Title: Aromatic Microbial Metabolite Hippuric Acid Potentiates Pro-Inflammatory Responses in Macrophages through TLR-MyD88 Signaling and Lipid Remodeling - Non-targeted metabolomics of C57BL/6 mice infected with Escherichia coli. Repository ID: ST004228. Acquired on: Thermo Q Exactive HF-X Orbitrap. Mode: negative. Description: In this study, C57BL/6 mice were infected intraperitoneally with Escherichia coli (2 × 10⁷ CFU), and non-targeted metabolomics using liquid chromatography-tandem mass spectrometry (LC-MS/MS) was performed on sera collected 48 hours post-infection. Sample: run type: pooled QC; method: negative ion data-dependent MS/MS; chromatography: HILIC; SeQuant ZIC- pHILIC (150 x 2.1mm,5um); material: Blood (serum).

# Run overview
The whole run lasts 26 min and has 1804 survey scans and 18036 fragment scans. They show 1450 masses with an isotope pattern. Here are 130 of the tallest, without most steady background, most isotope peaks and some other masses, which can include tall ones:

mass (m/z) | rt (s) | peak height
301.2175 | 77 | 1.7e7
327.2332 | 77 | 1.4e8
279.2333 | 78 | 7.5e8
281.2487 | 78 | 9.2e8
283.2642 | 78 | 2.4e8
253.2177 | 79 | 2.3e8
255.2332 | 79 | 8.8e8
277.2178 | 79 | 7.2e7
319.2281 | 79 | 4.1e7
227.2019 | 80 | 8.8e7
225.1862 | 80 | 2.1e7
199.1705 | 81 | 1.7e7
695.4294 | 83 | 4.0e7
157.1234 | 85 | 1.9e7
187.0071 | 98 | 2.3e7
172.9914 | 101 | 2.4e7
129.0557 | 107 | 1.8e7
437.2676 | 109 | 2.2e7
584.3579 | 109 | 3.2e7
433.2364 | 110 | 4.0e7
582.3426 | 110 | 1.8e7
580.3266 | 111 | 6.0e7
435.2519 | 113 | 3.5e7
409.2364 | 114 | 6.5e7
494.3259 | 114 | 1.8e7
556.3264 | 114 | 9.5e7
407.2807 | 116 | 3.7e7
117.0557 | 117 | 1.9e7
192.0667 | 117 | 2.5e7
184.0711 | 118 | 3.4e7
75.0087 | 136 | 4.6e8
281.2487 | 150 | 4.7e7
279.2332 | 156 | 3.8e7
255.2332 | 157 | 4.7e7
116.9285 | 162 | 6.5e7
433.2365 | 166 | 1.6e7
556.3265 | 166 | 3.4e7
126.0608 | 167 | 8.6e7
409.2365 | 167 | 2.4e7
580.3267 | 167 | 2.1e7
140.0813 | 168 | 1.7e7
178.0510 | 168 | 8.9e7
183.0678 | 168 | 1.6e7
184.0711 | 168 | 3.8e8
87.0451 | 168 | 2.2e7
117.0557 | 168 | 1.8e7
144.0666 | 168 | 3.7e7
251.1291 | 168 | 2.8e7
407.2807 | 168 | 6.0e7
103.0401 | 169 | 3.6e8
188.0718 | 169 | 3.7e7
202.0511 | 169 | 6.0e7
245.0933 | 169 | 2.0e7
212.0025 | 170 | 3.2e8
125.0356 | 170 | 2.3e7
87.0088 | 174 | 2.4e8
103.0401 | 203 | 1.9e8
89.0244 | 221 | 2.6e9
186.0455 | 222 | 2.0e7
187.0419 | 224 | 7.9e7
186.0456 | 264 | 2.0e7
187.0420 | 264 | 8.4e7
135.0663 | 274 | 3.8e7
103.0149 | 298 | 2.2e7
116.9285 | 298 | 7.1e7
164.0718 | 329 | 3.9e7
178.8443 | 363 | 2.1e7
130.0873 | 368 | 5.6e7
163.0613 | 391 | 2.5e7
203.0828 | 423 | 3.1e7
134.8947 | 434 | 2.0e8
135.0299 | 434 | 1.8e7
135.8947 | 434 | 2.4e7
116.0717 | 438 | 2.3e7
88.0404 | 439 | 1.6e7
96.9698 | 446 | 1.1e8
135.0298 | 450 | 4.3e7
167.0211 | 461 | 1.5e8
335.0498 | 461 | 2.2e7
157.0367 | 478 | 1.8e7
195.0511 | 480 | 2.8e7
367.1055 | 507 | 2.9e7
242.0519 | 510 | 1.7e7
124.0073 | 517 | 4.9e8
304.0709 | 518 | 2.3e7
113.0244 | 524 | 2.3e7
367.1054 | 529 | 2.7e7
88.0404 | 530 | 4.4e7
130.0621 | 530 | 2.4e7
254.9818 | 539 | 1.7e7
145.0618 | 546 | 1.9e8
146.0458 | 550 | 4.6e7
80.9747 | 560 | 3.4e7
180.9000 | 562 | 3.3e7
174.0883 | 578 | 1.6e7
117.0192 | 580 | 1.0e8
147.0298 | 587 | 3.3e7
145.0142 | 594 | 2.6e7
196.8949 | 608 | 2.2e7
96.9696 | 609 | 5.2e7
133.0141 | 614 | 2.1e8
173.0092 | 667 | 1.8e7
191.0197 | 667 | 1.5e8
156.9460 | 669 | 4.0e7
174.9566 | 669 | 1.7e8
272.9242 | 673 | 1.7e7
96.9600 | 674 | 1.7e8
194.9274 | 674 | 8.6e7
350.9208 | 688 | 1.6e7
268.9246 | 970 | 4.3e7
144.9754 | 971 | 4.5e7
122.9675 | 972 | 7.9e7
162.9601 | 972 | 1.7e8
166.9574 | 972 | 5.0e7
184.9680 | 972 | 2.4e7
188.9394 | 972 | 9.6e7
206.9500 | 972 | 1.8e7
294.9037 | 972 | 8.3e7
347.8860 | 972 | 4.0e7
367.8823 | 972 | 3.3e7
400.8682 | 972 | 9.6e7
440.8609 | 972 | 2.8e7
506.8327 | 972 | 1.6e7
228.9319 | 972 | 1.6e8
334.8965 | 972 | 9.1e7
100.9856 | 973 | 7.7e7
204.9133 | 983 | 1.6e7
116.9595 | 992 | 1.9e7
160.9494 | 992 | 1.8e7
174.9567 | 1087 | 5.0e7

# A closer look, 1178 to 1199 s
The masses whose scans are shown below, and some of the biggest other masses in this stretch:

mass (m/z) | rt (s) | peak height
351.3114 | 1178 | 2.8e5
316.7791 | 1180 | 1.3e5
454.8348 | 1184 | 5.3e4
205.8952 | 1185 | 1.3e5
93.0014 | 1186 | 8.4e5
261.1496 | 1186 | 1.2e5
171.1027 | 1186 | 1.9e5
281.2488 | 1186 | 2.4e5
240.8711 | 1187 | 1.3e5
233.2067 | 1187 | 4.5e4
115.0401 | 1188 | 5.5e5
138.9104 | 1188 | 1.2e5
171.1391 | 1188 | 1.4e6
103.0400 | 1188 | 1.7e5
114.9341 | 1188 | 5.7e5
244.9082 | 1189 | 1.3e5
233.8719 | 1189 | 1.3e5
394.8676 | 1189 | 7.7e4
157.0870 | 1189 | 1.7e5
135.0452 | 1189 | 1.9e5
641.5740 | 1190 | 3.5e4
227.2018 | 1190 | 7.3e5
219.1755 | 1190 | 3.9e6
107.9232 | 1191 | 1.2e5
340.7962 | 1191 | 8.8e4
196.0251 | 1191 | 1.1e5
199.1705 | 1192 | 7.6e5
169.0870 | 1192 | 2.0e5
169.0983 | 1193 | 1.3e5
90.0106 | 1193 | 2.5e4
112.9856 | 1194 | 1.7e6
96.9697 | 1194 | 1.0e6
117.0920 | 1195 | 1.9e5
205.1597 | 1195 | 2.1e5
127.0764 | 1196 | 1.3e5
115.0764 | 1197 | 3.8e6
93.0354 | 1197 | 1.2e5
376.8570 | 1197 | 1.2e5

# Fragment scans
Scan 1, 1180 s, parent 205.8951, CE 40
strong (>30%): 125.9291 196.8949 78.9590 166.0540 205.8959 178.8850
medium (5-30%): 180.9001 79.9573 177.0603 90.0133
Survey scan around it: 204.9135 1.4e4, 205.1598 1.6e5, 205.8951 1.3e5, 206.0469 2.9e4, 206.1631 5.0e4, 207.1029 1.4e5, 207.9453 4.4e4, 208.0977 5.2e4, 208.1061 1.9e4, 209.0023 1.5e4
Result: Likely inorganic or metal-containing ion. Estimated probability 0.80.

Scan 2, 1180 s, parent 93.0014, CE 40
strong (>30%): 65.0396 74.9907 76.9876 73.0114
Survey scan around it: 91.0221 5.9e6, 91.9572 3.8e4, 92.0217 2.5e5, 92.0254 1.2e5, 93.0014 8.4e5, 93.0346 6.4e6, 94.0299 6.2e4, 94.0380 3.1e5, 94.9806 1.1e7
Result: Best ion formula, uncertain: C2H5O2S-. This ion alone may not settle the call. The spectrum may be mixed.

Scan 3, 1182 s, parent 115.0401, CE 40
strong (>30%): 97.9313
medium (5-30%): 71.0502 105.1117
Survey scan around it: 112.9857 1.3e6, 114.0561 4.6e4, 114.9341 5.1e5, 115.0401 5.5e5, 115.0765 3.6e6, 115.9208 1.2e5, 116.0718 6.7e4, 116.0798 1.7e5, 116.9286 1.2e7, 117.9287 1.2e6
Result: Ion C5H7O3-, likely [M-H]- of C5H8O3; structure open. The spectrum may be mixed.

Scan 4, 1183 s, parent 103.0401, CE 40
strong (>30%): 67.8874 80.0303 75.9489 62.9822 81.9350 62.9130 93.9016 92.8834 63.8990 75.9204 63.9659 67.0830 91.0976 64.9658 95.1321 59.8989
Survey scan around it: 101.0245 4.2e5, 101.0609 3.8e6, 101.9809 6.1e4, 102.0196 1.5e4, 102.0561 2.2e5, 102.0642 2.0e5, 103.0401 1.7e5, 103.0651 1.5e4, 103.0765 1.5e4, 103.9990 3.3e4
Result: Best ion formula, uncertain: C4H7O3-. Much of the strong signal is not assigned to this ion.

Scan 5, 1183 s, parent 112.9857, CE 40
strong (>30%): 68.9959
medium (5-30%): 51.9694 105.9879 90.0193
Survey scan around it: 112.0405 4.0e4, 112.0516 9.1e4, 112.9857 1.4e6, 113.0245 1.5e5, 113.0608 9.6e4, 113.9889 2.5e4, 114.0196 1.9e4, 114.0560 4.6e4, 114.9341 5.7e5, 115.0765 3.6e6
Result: Likely Trifluoroacetic acid, O=C(O)C(F)(F)F (C2HF3O2, [M-H]-). Estimated probability 0.76. Class: Carboxylic acids and derivatives.
Fragment ions:
68.9959 = CF3-
Ranked candidates for C2HF3O2 [M-H]-:
Trifluoroacetic acid, O=C(O)C(F)(F)F 0.76
2,2-difluoro-2-hydroxyacetyl fluoride, O=C(F)C(O)(F)F 0.03
other 0.21

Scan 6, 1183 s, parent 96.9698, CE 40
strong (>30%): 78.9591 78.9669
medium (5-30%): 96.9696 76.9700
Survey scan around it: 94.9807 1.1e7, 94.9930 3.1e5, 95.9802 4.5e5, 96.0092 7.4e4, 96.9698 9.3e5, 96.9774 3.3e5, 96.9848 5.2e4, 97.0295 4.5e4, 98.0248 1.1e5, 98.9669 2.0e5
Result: Likely inorganic or metal-containing ion. Estimated probability 0.80.

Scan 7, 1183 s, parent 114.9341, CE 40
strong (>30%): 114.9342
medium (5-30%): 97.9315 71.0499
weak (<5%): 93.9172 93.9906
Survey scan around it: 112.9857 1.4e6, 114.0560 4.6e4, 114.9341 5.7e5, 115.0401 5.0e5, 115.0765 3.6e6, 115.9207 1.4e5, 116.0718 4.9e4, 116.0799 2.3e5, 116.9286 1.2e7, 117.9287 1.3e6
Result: Likely inorganic or metal-containing ion. Estimated probability 0.65. The spectrum may be mixed.

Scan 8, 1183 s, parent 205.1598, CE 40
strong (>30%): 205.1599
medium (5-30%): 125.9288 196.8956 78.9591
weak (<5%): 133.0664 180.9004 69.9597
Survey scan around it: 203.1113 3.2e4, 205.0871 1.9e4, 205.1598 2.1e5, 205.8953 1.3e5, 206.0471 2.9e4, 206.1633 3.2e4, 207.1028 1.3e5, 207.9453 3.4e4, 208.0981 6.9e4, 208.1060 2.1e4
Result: Best ion formula, uncertain: C14H21O-. This spectrum alone may not be enough to confirm it.

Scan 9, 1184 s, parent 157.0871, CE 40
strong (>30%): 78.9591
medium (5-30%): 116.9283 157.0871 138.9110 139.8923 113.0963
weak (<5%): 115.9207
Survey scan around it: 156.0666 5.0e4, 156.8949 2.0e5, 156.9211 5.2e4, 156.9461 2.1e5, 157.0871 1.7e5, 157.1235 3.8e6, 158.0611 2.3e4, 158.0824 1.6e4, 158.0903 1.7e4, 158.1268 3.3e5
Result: Ion C8H13O3-, likely [M-H]- of C8H14O3; structure open. The spectrum may be mixed.

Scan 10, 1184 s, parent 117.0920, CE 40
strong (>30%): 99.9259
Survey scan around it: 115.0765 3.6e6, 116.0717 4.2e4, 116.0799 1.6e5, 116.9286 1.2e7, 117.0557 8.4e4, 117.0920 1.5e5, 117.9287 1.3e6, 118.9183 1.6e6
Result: Best ion formula, uncertain: C6H13O2-. A better scan would help confirm this. The spectrum may be mixed.

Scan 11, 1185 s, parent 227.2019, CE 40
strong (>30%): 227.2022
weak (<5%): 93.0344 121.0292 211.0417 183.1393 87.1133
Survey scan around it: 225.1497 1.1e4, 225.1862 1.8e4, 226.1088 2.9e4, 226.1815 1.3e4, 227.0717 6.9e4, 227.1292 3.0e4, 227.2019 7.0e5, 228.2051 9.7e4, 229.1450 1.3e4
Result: Ion C14H27O2-, likely [M-H]- of C14H28O2; structure open.

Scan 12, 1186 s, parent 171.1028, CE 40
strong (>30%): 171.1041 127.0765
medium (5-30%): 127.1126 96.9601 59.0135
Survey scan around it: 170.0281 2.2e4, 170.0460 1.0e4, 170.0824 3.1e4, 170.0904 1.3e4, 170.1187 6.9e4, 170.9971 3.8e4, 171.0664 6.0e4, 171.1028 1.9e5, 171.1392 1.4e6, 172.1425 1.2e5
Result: Ion formula C9H15O3-; adduct and structure open. Estimated probability 0.99.
Fragment ions:
171.1041 = C9H15O3- (precursor)
127.1126 = C8H15O-
127.0765 = C7H11O2-
59.0135 = C2H3O2-

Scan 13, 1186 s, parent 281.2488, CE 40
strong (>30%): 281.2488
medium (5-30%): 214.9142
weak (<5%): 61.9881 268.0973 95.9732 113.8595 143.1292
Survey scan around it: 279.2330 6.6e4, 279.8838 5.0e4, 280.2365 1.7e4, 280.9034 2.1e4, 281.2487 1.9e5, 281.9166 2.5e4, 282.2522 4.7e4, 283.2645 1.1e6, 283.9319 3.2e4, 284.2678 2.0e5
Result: Best ion formula, uncertain: C18H33O2-.

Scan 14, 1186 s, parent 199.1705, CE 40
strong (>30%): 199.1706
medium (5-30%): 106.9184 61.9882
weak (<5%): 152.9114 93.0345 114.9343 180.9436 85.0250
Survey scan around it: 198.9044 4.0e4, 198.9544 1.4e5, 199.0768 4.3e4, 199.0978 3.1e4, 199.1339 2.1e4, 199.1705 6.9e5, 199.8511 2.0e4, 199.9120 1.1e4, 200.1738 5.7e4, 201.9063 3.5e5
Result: Best ion formula, uncertain: C12H23O2-.

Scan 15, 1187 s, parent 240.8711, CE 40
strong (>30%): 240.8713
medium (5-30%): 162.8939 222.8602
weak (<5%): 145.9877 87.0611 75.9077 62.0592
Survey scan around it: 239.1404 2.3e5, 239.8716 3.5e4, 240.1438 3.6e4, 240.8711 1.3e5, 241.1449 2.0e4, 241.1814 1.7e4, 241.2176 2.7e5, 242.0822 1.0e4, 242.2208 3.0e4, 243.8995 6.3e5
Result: Likely inorganic or metal-containing ion. Estimated probability 0.65. The spectrum may be mixed.

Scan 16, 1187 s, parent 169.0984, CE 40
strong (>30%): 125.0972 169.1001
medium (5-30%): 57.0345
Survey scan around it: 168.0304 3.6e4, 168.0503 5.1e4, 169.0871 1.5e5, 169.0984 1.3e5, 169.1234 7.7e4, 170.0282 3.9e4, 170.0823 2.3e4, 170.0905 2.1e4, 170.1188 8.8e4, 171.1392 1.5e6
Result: Ion formula C8H13N2O2-; adduct and structure open. The spectrum may be mixed.

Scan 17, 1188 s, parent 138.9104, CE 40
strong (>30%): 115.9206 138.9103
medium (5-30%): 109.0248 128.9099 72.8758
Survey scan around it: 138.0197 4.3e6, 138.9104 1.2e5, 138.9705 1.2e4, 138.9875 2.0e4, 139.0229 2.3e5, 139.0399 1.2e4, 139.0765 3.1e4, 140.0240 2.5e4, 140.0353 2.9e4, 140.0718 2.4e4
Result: Likely inorganic or metal-containing ion. Estimated probability 0.65. The spectrum may be mixed.

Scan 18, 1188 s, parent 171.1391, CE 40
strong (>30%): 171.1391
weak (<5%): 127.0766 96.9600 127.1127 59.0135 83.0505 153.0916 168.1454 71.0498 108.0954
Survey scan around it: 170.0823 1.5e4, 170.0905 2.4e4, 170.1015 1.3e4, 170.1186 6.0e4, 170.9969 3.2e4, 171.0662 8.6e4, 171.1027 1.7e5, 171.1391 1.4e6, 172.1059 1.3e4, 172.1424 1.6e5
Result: Ion C10H19O2-, likely [M-H]- of C10H20O2; structure open. Estimated probability 0.94.
Fragment ions:
171.1391 = C10H19O2- (precursor)
127.1127 = C8H15O-
127.0766 = C7H11O2-
83.0505 = C5H7O-
71.0498 = C4H7O-
59.0135 = C2H3O2-

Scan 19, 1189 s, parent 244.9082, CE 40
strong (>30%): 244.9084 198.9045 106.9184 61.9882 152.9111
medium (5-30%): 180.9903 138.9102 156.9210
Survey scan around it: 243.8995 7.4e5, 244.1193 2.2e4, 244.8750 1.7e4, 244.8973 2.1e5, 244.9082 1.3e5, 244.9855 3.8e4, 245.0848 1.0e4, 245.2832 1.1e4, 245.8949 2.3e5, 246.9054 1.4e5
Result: Likely inorganic or metal-containing ion. Estimated probability 0.80. The spectrum may be mixed.

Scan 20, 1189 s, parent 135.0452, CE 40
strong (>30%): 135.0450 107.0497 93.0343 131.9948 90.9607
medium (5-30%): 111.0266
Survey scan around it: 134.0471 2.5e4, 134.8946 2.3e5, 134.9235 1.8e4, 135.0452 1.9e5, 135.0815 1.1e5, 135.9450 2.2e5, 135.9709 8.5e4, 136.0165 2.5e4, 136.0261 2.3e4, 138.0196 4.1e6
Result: Tentatively Phenylacetic acid, O=C(O)Cc1ccccc1 or a related isomer (C8H8O2, [M-H]-). The spectrum may be mixed.

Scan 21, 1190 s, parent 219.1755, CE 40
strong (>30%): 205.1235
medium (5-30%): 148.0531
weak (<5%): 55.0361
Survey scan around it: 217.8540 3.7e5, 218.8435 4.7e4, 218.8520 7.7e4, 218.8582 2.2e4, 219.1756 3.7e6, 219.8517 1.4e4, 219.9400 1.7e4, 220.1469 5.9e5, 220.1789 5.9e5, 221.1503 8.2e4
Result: Best ion formula, uncertain: C15H23O-. Much of the strong signal is not assigned to this ion.

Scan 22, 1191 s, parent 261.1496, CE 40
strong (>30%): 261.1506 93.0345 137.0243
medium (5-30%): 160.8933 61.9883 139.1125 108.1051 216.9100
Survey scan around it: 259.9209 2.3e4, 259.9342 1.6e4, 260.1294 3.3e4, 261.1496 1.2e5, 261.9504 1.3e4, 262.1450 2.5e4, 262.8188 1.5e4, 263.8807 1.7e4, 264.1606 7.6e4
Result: Ion formula C16H21O3-; adduct and structure open. Estimated probability 1.00. Class: Benzene and substituted derivatives.
Fragment ions:
261.1506 = C16H21O3- (precursor)
139.1125 = C9H15O-
137.0243 = C7H5O3-
93.0345 = C6H5O-

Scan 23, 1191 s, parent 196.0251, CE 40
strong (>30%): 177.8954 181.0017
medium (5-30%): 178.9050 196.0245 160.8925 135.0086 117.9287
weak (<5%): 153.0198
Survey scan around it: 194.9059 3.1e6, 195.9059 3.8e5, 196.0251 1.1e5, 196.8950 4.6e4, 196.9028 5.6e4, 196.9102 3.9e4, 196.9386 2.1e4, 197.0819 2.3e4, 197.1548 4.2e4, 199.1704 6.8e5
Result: Ion C8H6NO5-, likely [M-H]- of C8H7NO5; structure open. The spectrum may be mixed.

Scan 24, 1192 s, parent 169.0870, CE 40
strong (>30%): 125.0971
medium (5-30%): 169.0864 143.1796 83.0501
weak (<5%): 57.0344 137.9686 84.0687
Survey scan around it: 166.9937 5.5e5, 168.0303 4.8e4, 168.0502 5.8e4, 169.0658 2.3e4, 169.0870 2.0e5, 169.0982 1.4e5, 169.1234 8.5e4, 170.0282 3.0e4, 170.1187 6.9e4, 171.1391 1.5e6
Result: Ion C9H13O3-, likely [M-H]- of C9H14O3; structure open. Estimated probability 0.91.
Fragment ions:
169.0864 = C9H13O3- (precursor)
125.0971 = C8H13O-
83.0501 = C5H7O-
57.0344 = C3H5O-

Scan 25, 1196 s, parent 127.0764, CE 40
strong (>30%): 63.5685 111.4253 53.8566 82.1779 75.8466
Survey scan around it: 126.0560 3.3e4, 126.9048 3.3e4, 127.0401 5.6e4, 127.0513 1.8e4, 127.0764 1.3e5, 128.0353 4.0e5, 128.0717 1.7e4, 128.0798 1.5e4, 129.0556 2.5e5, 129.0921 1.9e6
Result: Best ion formula, uncertain: C7H11O2-. May be an in-source fragment.

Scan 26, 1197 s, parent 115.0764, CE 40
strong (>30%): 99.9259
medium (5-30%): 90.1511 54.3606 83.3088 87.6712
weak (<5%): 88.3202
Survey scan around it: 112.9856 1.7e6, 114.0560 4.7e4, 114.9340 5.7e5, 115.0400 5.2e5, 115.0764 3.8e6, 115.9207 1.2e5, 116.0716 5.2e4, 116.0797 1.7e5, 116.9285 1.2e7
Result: Best ion formula, uncertain: C6H11O2-. A better scan would help confirm this. Much of the strong signal is not assigned to this ion.

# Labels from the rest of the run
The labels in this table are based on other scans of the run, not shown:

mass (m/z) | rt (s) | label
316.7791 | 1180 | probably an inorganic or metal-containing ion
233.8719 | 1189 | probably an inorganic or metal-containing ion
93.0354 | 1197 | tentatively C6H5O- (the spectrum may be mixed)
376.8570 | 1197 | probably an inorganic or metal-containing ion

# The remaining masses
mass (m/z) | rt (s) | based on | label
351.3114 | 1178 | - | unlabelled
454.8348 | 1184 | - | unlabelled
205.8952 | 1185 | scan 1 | probably an inorganic or metal-containing ion
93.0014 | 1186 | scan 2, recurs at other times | tentatively C2H5O2S- (the spectrum may be mixed) (perhaps background, or a peak's tail)
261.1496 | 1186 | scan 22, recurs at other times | C16H21O3- (perhaps background, or a peak's tail)
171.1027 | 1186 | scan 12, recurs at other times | C9H15O3- (perhaps background, or a peak's tail)
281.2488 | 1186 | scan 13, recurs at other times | tentatively C18H33O2- (perhaps background, or a peak's tail)
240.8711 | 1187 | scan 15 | probably an inorganic or metal-containing ion
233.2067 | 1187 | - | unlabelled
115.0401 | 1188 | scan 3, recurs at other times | probably C5H8O3 [M-H]- (the spectrum may be mixed) (perhaps background, or a peak's tail)
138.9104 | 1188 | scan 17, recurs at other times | probably an inorganic or metal-containing ion (perhaps background, or a peak's tail)
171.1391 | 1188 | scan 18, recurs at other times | probably C10H20O2 [M-H]- (perhaps background, or a peak's tail)
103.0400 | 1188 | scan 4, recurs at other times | tentatively C4H7O3- (the spectrum may be mixed) (perhaps background, or a peak's tail)
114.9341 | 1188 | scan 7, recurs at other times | probably an inorganic or metal-containing ion (perhaps background, or a peak's tail)
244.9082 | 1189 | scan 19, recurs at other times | probably an inorganic or metal-containing ion (perhaps background, or a peak's tail)
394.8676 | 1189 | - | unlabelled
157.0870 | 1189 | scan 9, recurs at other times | probably C8H14O3 [M-H]- (the spectrum may be mixed) (perhaps background, or a peak's tail)
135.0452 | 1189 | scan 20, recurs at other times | tentatively Phenylacetic acid or an isomer, C8H8O2 [M-H]- (the spectrum may be mixed) (perhaps background, or a peak's tail)
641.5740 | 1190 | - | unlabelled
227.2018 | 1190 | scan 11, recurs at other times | probably C14H28O2 [M-H]- (perhaps background, or a peak's tail)
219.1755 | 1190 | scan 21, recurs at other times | tentatively C15H23O- (the spectrum may be mixed) (perhaps background, or a peak's tail)
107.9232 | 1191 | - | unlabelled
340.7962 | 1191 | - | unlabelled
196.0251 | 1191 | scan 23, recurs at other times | probably C8H7NO5 [M-H]- (the spectrum may be mixed) (perhaps background, or a peak's tail)
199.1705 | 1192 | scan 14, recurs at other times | tentatively C12H23O2- (perhaps background, or a peak's tail)
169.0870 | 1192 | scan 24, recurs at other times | probably C9H14O3 [M-H]- (perhaps background, or a peak's tail)
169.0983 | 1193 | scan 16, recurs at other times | probably C8H13N2O2- (the spectrum may be mixed) (perhaps background, or a peak's tail)
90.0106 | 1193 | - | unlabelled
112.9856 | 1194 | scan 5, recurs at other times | likely Trifluoroacetic acid, C2HF3O2 [M-H]-, usually a lab contaminant (perhaps background, or a peak's tail)
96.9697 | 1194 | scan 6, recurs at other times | probably an inorganic or metal-containing ion (perhaps background, or a peak's tail)
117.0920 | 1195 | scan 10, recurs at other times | tentatively C6H13O2- (the spectrum may be mixed) (perhaps background, or a peak's tail)
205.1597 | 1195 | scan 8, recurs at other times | tentatively C14H21O- (perhaps background, or a peak's tail)
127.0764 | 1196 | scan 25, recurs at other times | tentatively C7H11O2- (perhaps background, or a peak's tail)
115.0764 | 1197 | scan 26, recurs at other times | tentatively C6H11O2- (the spectrum may be mixed) (perhaps background, or a peak's tail)